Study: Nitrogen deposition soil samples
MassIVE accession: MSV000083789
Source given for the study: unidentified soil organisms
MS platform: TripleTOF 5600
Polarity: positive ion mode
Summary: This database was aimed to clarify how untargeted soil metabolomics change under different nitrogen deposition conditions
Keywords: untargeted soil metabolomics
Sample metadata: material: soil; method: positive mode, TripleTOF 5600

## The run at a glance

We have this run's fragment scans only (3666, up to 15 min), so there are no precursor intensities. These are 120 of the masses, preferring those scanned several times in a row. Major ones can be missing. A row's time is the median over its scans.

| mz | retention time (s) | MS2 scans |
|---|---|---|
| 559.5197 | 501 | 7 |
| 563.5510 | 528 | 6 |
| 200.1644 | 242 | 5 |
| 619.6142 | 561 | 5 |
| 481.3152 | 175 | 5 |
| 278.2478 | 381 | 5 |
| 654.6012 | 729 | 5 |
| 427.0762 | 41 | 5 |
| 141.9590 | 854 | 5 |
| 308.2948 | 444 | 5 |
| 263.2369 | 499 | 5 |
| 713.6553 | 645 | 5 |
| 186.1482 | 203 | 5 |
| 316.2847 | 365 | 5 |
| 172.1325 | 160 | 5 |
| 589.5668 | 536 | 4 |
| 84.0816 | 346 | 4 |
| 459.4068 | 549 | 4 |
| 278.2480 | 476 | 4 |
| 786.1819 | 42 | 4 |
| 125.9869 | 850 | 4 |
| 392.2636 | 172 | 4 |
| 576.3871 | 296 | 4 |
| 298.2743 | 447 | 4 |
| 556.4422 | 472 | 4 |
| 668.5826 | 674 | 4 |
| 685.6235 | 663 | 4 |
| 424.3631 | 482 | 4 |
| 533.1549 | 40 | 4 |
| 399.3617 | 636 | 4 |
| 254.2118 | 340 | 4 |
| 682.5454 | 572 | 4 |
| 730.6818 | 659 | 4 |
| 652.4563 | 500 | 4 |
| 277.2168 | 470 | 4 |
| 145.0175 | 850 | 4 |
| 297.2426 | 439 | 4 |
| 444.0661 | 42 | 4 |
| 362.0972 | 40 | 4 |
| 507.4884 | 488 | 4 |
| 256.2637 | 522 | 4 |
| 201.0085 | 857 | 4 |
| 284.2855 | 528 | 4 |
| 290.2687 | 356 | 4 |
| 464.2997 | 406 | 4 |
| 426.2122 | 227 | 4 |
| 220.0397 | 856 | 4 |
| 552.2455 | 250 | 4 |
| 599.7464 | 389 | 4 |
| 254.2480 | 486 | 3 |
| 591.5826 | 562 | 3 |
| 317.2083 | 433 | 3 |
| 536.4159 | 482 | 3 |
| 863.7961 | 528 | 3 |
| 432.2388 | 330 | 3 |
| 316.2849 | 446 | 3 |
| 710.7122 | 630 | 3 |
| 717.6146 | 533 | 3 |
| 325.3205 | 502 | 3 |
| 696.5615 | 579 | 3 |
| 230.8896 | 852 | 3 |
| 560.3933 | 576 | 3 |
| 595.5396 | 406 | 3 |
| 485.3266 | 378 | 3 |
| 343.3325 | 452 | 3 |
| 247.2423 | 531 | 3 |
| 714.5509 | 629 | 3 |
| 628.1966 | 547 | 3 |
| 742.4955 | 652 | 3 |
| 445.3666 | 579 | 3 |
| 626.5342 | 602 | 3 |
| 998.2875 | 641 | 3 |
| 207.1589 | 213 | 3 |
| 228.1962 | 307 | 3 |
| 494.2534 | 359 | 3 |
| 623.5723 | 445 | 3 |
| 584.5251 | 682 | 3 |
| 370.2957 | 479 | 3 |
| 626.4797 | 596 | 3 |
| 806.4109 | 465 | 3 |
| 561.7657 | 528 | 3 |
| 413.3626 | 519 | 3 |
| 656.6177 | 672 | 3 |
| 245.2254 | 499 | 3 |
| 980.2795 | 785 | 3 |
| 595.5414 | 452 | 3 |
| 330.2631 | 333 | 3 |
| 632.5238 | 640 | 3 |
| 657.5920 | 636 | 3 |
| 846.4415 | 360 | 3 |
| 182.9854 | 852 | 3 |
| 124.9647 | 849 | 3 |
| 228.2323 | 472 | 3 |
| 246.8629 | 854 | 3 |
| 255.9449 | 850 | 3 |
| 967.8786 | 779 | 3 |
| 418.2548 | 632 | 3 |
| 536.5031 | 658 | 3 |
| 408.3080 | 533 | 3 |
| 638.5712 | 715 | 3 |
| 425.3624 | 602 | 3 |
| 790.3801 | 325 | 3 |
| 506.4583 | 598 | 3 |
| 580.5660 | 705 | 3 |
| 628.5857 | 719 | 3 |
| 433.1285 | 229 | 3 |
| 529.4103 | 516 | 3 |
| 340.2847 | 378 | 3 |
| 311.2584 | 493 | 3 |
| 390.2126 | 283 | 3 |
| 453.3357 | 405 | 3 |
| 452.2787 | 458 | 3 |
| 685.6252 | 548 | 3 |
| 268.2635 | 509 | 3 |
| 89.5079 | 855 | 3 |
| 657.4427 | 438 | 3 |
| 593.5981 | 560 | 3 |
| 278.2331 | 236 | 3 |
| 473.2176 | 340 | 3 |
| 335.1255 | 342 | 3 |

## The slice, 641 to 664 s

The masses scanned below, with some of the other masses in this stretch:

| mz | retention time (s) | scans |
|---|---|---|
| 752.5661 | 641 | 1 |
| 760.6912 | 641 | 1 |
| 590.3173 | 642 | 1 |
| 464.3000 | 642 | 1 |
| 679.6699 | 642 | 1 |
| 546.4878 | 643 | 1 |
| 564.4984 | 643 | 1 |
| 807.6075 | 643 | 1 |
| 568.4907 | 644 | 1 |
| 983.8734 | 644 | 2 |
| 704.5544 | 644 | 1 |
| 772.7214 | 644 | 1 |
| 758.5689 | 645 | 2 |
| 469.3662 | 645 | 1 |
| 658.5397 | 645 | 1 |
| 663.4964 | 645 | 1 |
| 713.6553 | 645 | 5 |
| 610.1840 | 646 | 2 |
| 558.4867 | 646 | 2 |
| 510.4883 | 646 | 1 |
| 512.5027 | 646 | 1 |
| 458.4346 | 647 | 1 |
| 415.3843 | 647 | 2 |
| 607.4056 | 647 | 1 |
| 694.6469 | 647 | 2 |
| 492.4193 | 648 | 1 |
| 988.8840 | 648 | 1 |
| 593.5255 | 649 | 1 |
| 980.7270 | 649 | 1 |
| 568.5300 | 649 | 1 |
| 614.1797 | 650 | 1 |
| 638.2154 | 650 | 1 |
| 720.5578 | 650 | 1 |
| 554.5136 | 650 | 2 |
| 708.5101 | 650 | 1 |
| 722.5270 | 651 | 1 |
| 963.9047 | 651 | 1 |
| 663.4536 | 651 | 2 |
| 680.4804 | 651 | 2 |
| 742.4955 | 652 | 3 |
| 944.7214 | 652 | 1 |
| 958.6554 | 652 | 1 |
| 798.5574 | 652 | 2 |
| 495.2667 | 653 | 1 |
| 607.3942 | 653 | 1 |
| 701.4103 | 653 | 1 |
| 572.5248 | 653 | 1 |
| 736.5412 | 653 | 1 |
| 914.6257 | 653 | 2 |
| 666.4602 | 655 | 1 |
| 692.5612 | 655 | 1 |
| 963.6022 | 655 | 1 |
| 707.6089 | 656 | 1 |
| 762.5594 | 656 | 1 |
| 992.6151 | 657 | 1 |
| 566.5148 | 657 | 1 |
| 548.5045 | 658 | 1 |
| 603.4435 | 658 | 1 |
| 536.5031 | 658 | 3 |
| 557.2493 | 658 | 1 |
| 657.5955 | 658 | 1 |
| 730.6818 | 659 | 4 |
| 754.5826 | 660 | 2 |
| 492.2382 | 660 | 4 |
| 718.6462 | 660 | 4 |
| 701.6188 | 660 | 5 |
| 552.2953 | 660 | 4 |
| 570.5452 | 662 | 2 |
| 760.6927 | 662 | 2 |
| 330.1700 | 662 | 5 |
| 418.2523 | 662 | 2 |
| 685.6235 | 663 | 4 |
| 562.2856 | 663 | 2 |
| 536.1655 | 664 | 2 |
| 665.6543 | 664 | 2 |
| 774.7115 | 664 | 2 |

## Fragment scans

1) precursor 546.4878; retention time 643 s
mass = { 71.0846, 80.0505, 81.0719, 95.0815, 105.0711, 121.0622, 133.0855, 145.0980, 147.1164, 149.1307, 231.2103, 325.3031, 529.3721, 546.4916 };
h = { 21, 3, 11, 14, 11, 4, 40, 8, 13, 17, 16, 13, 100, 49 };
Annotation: Tentative composition C35H64NO3+. Another ion of the same compound would help confirm this.

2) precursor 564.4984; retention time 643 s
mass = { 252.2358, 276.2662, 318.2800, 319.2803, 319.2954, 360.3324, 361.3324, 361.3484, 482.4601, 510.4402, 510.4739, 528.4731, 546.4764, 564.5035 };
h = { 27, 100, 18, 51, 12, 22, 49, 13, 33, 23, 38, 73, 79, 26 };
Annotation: Peaks explained: 482.4601 C30H60NO3+, 361.3324 C21H45O4+, 318.2800 C21H36NO+. Tentative composition C35H66NO4+.

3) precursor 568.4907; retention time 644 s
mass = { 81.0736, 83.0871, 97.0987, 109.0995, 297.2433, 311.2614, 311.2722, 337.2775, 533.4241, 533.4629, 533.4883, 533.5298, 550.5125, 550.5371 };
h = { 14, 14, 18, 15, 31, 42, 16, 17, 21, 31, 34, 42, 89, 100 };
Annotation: Ion formula C34H66NO5+; adduct and structure open. A better scan would help confirm this. Much of the strong signal is not assigned to this ion.

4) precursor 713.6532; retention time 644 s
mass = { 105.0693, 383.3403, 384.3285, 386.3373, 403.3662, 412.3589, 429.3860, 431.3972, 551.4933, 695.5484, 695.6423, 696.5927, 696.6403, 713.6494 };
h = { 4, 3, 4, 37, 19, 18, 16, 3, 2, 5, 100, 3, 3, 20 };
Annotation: Fragments: 695.6423 C46H83N2O2+, 429.3860 C28H49N2O+, 412.3589 C28H46NO+, 403.3662 C26H47N2O+. Tentative composition C46H85N2O3+.

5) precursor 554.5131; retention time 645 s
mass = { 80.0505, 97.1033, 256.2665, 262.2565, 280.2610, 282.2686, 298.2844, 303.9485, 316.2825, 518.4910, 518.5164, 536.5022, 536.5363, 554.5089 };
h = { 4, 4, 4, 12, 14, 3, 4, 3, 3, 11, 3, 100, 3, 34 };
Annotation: Likely formula C34H67NO4 ([M+H]+, ion C34H68NO4+). A better scan would help confirm this.

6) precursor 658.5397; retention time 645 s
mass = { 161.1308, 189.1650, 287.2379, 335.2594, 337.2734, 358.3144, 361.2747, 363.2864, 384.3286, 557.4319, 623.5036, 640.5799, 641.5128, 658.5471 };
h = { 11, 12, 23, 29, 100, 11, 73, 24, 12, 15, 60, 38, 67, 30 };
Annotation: Assigned product ions: 361.2747 C23H37O3+, 337.2734 C21H37O3+. [M+NH4]+ of DG 18:2_20:4, C41H68O5 (rule-based lipid annotation).

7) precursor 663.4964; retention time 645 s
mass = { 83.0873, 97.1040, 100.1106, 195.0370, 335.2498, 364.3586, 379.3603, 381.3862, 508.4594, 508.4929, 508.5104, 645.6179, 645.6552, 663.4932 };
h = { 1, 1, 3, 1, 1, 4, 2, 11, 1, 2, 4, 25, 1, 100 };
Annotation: Comes out with scan 6, and together they fit one molecule, C41H68O5, as [M+NH4]+ there and [M+Na]+ here. The ion is then C41H68NaO5+.

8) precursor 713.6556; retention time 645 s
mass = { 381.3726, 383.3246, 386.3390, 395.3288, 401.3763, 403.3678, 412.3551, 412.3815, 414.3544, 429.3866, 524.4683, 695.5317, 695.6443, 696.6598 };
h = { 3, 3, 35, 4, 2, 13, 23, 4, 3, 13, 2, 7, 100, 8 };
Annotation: Assigned product ions: 695.6443 C46H83N2O2+, 429.3866 C28H49N2O+, 412.3551 C28H46NO+, 403.3678 C26H47N2O+, 386.3390 C26H44NO+. Tentative composition C46H85N2O3+.

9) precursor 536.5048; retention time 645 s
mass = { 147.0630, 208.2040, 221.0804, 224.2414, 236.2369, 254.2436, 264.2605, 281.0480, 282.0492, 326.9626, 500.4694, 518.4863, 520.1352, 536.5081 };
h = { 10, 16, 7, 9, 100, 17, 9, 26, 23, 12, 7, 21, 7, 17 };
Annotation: Probably Cer 34:2;O2, C34H65NO3, as [M+H]+.

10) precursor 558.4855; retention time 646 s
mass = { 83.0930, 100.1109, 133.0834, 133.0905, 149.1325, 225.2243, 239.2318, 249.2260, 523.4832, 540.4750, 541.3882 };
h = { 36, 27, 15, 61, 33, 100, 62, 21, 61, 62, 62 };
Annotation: Losses from the precursor: H2O to 540.4750. Low-mass fragments fit 149.1325 C11H17+, 100.1109 C6H14N+.

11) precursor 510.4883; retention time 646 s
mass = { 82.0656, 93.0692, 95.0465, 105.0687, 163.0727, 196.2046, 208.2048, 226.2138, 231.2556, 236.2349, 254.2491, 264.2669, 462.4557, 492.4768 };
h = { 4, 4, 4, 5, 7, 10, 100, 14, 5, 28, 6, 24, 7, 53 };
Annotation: Peaks explained: 492.4768 C32H62NO2+, 264.2669 C18H34N+, 254.2491 C16H32NO+, 208.2048 C14H26N+, 196.2046 C13H26N+, 105.0687 C8H9+. Likely formula C32H63NO3 ([M+H]+, ion C32H64NO3+). Class: Sphingolipids.

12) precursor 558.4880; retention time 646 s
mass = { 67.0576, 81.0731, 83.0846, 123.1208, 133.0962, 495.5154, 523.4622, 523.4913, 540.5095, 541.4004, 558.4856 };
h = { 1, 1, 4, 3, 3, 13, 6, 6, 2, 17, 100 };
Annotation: Ion formula C34H65NNaO3+; adduct and structure open. Another ion of the same compound would help confirm this.

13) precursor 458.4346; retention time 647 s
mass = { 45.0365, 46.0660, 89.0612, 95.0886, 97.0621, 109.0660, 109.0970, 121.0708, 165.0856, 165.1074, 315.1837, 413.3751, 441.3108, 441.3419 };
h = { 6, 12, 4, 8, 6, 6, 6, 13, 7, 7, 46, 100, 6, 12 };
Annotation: Losses from the precursor: C2H7N to 413.3751. Low-mass fragments fit 109.0660 C7H9O+, 46.0660 C2H8N+.

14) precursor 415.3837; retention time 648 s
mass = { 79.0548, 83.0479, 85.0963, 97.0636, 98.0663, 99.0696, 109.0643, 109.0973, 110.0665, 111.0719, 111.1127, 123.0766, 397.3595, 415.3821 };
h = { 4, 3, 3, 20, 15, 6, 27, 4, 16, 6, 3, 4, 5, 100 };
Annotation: Low-mass fragments fit 79.0548 C6H7+.

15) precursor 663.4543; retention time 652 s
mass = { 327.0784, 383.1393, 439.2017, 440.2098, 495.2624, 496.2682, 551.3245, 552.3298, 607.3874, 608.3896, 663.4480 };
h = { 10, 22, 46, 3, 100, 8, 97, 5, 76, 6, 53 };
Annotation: Fragments: 607.3874 C38H56O4P+, 551.3245 C34H48O4P+, 495.2624 C30H40O4P+, 439.2017 C26H32O4P+. Ion formula C42H64O4P+; adduct and structure open. Class: Organic phosphoric acids and derivatives.

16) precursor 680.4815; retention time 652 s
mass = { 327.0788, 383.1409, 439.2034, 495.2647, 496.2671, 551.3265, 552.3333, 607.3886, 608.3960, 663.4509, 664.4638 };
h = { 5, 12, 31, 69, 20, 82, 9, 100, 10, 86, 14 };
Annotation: Fragments: 663.4509 C42H64O4P+, 607.3886 C38H56O4P+. Likely Tris(2,4-di-tert-butylphenyl)phosphate, CC(C)(C)c1ccc(OP(=O)(Oc2ccc(C(C)(C)C)cc2C(C)(C)C)Oc2ccc(C(C)(C)C)cc2C(C)(C)C)c(C(C)(C)C)c1 (C42H63O4P, [M+NH4]+). Class: Organic phosphoric acids and derivatives.
Chance of each structure for C42H63O4P [M+NH4]+: 0.71 Tris(2,4-di-tert-butylphenyl)phosphate, CC(C)(C)c1ccc(OP(=O)(Oc2ccc(C(C)(C)C)cc2C(C)(C)C)Oc2ccc(C(C)(C)C)cc2C(C)(C)C)c(C(C)(C)C)c1; 0.04 tris(3,5-ditert-butylphenyl) phosphate, CC(C)(C)c1cc(OP(=O)(Oc2cc(C(C)(C)C)cc(C(C)(C)C)c2)Oc2cc(C(C)(C)C)cc(C(C)(C)C)c2)cc(C(C)(C)C)c1; 0.25 something else

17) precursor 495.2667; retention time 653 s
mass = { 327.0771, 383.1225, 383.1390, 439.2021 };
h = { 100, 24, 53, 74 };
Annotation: Fragment formulas: 439.2021 C26H32O4P+, 327.0771 C18H16O4P+. Ion formula C30H40O4P+; adduct and structure open. Class: Organic phosphoric acids and derivatives.

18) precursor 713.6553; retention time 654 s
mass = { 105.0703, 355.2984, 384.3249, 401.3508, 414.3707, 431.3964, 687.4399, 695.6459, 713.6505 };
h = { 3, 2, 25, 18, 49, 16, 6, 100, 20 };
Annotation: Peaks explained: 695.6459 C46H83N2O2+, 414.3707 C28H48NO+, 384.3249 C26H42NO+. Tentative composition C46H85N2O3+.

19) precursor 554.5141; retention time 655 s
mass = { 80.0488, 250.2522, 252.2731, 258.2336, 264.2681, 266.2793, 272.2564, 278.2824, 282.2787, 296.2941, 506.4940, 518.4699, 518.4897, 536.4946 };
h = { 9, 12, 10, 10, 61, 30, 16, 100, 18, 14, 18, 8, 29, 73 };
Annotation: Fragments: 278.2824 C19H36N+, 264.2681 C18H34N+. A weak lead: Cer 34:1;O3, C34H67NO4, [M+H]+.

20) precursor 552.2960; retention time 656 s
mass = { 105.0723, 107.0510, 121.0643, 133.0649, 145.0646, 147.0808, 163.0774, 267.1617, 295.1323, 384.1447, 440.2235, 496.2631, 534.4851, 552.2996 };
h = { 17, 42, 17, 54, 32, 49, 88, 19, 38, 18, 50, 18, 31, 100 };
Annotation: Peaks explained: 440.2235 C29H30NO3+, 147.0808 C10H11O+, 133.0649 C9H9O+. Tentative composition C32H42NO7+.

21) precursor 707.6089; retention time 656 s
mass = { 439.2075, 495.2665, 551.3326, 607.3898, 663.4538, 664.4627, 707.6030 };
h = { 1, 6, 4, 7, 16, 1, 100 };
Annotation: Tentative composition C44H80N2NaO3+. Another ion of the same compound would help confirm this.

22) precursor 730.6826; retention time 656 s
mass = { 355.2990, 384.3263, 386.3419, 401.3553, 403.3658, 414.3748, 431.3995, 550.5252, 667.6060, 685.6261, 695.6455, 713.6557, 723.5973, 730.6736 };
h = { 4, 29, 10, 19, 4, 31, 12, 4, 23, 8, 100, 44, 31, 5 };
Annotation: Losses from the precursor: NH3 to 713.6557, H2O + NH3 to 695.6455.

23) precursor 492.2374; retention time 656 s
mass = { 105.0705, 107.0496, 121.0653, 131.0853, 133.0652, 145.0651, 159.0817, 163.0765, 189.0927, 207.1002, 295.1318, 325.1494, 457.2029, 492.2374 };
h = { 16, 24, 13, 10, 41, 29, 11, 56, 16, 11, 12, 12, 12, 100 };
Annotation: Assigned product ions: 163.0765 C10H11O2+, 145.0651 C10H9O+, 133.0652 C9H9O+, 121.0653 C8H9O+, 107.0496 C7H7O+, 105.0705 C8H9+. Likely formula C29H30O6 ([M+NH4]+, ion C29H34NO6+).
Chance of each structure for C29H30O6 [M+NH4]+: 0.09 c1ccc(OCC2CO2)c(Cc2cccc(Cc3ccccc3OCC3CO3)c2OCC2CO2)c1; 0.06 CC(c1ccc(OCC2CO2)cc1)(c1ccc(OCC2CO2)cc1)c1ccc(OCC2CO2)cc1; 0.04 c1cc(OCC2CO2)ccc1Cc1ccc(Cc2ccc(OCC3CO3)cc2)c(OCC2CO2)c1; 0.81 something else

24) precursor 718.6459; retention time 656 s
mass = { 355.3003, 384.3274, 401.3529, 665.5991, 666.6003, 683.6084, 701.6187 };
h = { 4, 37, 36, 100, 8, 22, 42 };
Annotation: Peaks explained: 701.6187 C44H81N2O4+, 665.5991 C44H77N2O2+. Likely formula C44H80N2O4 ([M+NH4]+, ion C44H84N3O4+).

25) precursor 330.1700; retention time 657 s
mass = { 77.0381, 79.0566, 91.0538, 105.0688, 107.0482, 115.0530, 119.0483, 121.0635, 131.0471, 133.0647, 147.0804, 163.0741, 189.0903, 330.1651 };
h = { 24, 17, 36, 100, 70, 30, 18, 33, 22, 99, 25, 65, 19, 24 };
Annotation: Assigned product ions: 147.0804 C10H11O+, 133.0647 C9H9O+, 115.0530 C9H7+, 107.0482 C7H7O+, 105.0688 C8H9+, 91.0538 C7H7+. Tentatively c1cc(OCC2CO2)ccc1Cc1ccc(OCC2CO2)cc1 or a related isomer (C19H20O4, [M+NH4]+). Class: Benzene and substituted derivatives.
Chance of each structure for C19H20O4 [M+NH4]+: 0.30 c1cc(OCC2CO2)ccc1Cc1ccc(OCC2CO2)cc1; 0.12 c1ccc(OCC2CO2)c(Cc2ccccc2OCC2CO2)c1; 0.07 c1ccc(OCC2CO2)c(Cc2ccc(OCC3CO3)cc2)c1; 0.51 something else

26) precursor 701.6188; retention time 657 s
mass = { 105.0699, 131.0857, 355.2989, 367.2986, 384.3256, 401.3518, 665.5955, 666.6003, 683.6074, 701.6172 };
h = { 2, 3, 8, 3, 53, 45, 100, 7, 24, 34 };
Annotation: Fragments: 683.6074 C44H79N2O3+, 665.5955 C44H77N2O2+, 401.3518 C26H45N2O+, 384.3256 C26H42NO+, 355.2989 C25H39O+. Tentatively CCCCCCC(O)CCCCCCCCCCC(=O)NCc1cccc(CNC(=O)CCCCCCCCCCC(O)CCCCCC)c1 or a related isomer (C44H80N2O4, [M+H]+). Class: Fatty Acyls.

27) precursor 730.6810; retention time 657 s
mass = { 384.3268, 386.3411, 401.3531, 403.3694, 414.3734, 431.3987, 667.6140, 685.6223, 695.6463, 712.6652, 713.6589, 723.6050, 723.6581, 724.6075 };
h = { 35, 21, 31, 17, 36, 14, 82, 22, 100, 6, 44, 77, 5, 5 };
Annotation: Losses from the precursor: H2O + NH3 to 695.6463, C2H7N to 685.6223.

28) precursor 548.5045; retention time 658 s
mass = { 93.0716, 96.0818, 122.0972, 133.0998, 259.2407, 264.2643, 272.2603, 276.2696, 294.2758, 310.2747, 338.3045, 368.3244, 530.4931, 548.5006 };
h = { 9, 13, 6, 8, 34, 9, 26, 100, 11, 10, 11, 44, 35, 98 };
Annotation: Assigned ions: 530.4931 C35H64NO2+, 338.3045 C21H40NO2+, 276.2696 C19H34N+, 272.2603 C16H34NO2+, 259.2407 C19H31+, 96.0818 C6H10N+. Ion formula C35H66NO3+; adduct and structure open. Class: Sphingolipids.

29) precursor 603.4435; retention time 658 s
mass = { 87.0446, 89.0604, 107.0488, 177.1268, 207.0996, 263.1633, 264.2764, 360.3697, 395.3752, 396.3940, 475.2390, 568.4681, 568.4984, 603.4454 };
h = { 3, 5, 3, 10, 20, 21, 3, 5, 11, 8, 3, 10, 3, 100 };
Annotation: Low-mass fragments fit 89.0604 C4H9O2+, 87.0446 C4H7O2+. Commonly read as 89.0604 (polyethylene glycol unit), though other structures fit.

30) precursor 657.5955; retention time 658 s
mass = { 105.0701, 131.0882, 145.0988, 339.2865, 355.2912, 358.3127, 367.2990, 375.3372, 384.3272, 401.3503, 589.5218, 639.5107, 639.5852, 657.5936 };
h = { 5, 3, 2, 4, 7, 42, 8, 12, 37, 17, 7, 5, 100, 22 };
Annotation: Assigned ions: 639.5852 C42H75N2O2+, 384.3272 C26H42NO+, 358.3127 C24H40NO+. Likely formula C42H76N2O3 ([M+H]+, ion C42H77N2O3+). Class: Fatty Acyls.

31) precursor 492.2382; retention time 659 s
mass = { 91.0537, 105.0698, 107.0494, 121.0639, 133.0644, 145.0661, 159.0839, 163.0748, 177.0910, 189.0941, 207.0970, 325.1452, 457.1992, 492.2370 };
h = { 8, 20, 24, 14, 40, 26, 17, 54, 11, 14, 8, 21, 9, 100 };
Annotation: Assigned product ions: 163.0748 C10H11O2+, 133.0644 C9H9O+. Likely formula C29H30O6 ([M+NH4]+, ion C29H34NO6+).
Chance of each structure for C29H30O6 [M+NH4]+: 0.09 c1ccc(OCC2CO2)c(Cc2cccc(Cc3ccccc3OCC3CO3)c2OCC2CO2)c1; 0.06 CC(c1ccc(OCC2CO2)cc1)(c1ccc(OCC2CO2)cc1)c1ccc(OCC2CO2)cc1; 0.04 c1cc(OCC2CO2)ccc1Cc1ccc(Cc2ccc(OCC3CO3)cc2)c(OCC2CO2)c1; 0.81 something else

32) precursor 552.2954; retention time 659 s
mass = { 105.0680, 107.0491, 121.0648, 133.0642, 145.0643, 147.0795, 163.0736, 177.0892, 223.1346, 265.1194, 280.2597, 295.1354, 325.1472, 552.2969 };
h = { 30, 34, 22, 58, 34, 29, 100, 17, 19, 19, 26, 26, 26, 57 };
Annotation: Fragment formulas: 133.0642 C9H9O+, 107.0491 C7H7O+. Tentative composition C32H42NO7+.

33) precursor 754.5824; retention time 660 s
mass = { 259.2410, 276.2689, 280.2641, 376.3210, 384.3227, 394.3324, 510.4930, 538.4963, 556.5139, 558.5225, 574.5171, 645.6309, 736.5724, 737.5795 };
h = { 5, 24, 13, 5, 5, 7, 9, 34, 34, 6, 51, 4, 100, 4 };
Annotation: Assigned ions: 736.5724 C43H78NO8+, 574.5171 C37H68NO3+, 276.2689 C19H34N+. [M+H]+ of HexCer 37:3;O3, C43H79NO9.

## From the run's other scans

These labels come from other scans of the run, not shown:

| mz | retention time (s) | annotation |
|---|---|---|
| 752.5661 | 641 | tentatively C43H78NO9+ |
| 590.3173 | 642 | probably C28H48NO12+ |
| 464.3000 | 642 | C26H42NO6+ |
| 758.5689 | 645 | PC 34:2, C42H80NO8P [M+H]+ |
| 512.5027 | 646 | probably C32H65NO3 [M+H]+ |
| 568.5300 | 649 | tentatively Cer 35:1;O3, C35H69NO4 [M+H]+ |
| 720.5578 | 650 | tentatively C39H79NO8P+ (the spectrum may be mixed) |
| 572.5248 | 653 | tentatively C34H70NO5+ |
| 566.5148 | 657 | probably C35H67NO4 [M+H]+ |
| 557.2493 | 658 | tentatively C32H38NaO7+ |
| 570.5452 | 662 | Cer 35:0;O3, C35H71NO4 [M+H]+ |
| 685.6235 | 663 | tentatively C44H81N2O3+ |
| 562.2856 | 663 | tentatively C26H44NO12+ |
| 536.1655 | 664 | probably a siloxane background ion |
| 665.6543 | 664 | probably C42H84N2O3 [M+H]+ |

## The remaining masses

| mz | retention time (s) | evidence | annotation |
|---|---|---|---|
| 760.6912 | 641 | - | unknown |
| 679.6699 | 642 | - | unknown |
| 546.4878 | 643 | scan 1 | tentatively C35H64NO3+ |
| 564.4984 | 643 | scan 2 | tentatively C35H66NO4+ |
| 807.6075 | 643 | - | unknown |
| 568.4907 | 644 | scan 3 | probably C34H66NO5+ (the spectrum may be mixed) |
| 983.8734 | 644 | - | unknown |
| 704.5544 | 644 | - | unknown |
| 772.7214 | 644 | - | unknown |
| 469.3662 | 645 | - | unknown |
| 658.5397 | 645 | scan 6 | DG 18:2_20:4, C41H68O5 [M+NH4]+ |
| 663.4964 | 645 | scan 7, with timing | probably [M+Na]+ of the molecule that gives 658.5397 (DG 18:2_20:4) |
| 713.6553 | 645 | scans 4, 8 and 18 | tentatively C46H85N2O3+ |
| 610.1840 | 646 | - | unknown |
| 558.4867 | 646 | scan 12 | probably C34H65NNaO3+ |
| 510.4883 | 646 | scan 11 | probably C32H63NO3 [M+H]+ |
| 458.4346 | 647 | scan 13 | unknown |
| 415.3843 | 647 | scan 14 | unknown |
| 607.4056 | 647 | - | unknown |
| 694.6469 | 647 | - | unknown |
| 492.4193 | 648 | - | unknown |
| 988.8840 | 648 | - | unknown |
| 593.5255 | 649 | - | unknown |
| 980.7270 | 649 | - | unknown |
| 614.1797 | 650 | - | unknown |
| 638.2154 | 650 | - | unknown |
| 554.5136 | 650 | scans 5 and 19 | tentatively Cer 34:1;O3, C34H67NO4 [M+H]+ |
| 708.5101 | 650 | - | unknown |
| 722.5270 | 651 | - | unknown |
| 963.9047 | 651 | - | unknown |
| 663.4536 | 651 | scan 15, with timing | probably [M+H]+ of the molecule that gives 680.4804 (likely Tris(2,4-di-tert-butylphenyl)phosphate), usually a lab contaminant |
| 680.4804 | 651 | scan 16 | likely Tris(2,4-di-tert-butylphenyl)phosphate, C42H63O4P [M+NH4]+, usually a lab contaminant |
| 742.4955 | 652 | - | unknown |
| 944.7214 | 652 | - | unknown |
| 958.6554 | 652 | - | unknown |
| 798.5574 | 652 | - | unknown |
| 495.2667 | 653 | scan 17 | C30H40O4P+ |
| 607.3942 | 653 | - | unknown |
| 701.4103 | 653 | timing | probably [M+K]+ of the molecule that gives 680.4804 (likely Tris(2,4-di-tert-butylphenyl)phosphate), usually a lab contaminant |
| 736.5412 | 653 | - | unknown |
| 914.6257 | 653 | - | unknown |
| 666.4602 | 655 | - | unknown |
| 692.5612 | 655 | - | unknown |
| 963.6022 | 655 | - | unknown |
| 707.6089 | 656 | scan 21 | tentatively C44H80N2NaO3+ |
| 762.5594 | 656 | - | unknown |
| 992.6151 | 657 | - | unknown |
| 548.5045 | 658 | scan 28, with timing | probably [M+H-H2O]+ of the molecule that gives 566.5148 (C35H67NO4) |
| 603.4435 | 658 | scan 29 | unknown |
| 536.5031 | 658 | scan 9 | likely Cer 34:2;O2, C34H65NO3 [M+H]+ |
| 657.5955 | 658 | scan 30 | probably C42H76N2O3 [M+H]+ |
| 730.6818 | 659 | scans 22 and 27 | unknown |
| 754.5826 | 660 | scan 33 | HexCer 37:3;O3, C43H79NO9 [M+H]+ |
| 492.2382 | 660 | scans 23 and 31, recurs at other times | probably C29H30O6 [M+NH4]+ (perhaps background, or a peak's tail) |
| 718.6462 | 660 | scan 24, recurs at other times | probably C44H80N2O4 [M+NH4]+ (perhaps background, or a peak's tail) |
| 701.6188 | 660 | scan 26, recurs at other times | tentatively CCCCCCC(O)CCCCCCCCCCC(=O)NCc1cccc(CNC(=O)CCCCCCCCCCC(O)CCCCCC)c1 or an isomer, C44H80N2O4 [M+H]+, usually a lab contaminant (perhaps background, or a peak's tail) |
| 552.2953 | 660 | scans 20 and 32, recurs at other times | tentatively C32H42NO7+ (perhaps background, or a peak's tail) |
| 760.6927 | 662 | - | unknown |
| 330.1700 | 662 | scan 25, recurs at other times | tentatively c1cc(OCC2CO2)ccc1Cc1ccc(OCC2CO2)cc1 or an isomer, C19H20O4 [M+NH4]+, usually a lab contaminant (perhaps background, or a peak's tail) |
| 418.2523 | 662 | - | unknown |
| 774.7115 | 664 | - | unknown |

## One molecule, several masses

- At 645 s, 2 masses probably come from one molecule, DG 18:2_20:4 (C41H68O5): 658.5397 [M+NH4]+ and 663.4964 [M+Na]+.
- At 651 s, 3 masses probably come from one molecule, likely Tris(2,4-di-tert-butylphenyl)phosphate (C42H63O4P), usually a lab contaminant: 680.4804 [M+NH4]+, 663.4536 [M+H]+ and 701.4103 [M+K]+.
- At 657 s, 2 masses probably come from one molecule, C35H67NO4: 566.5148 [M+H]+ and 548.5045 [M+H-H2O]+.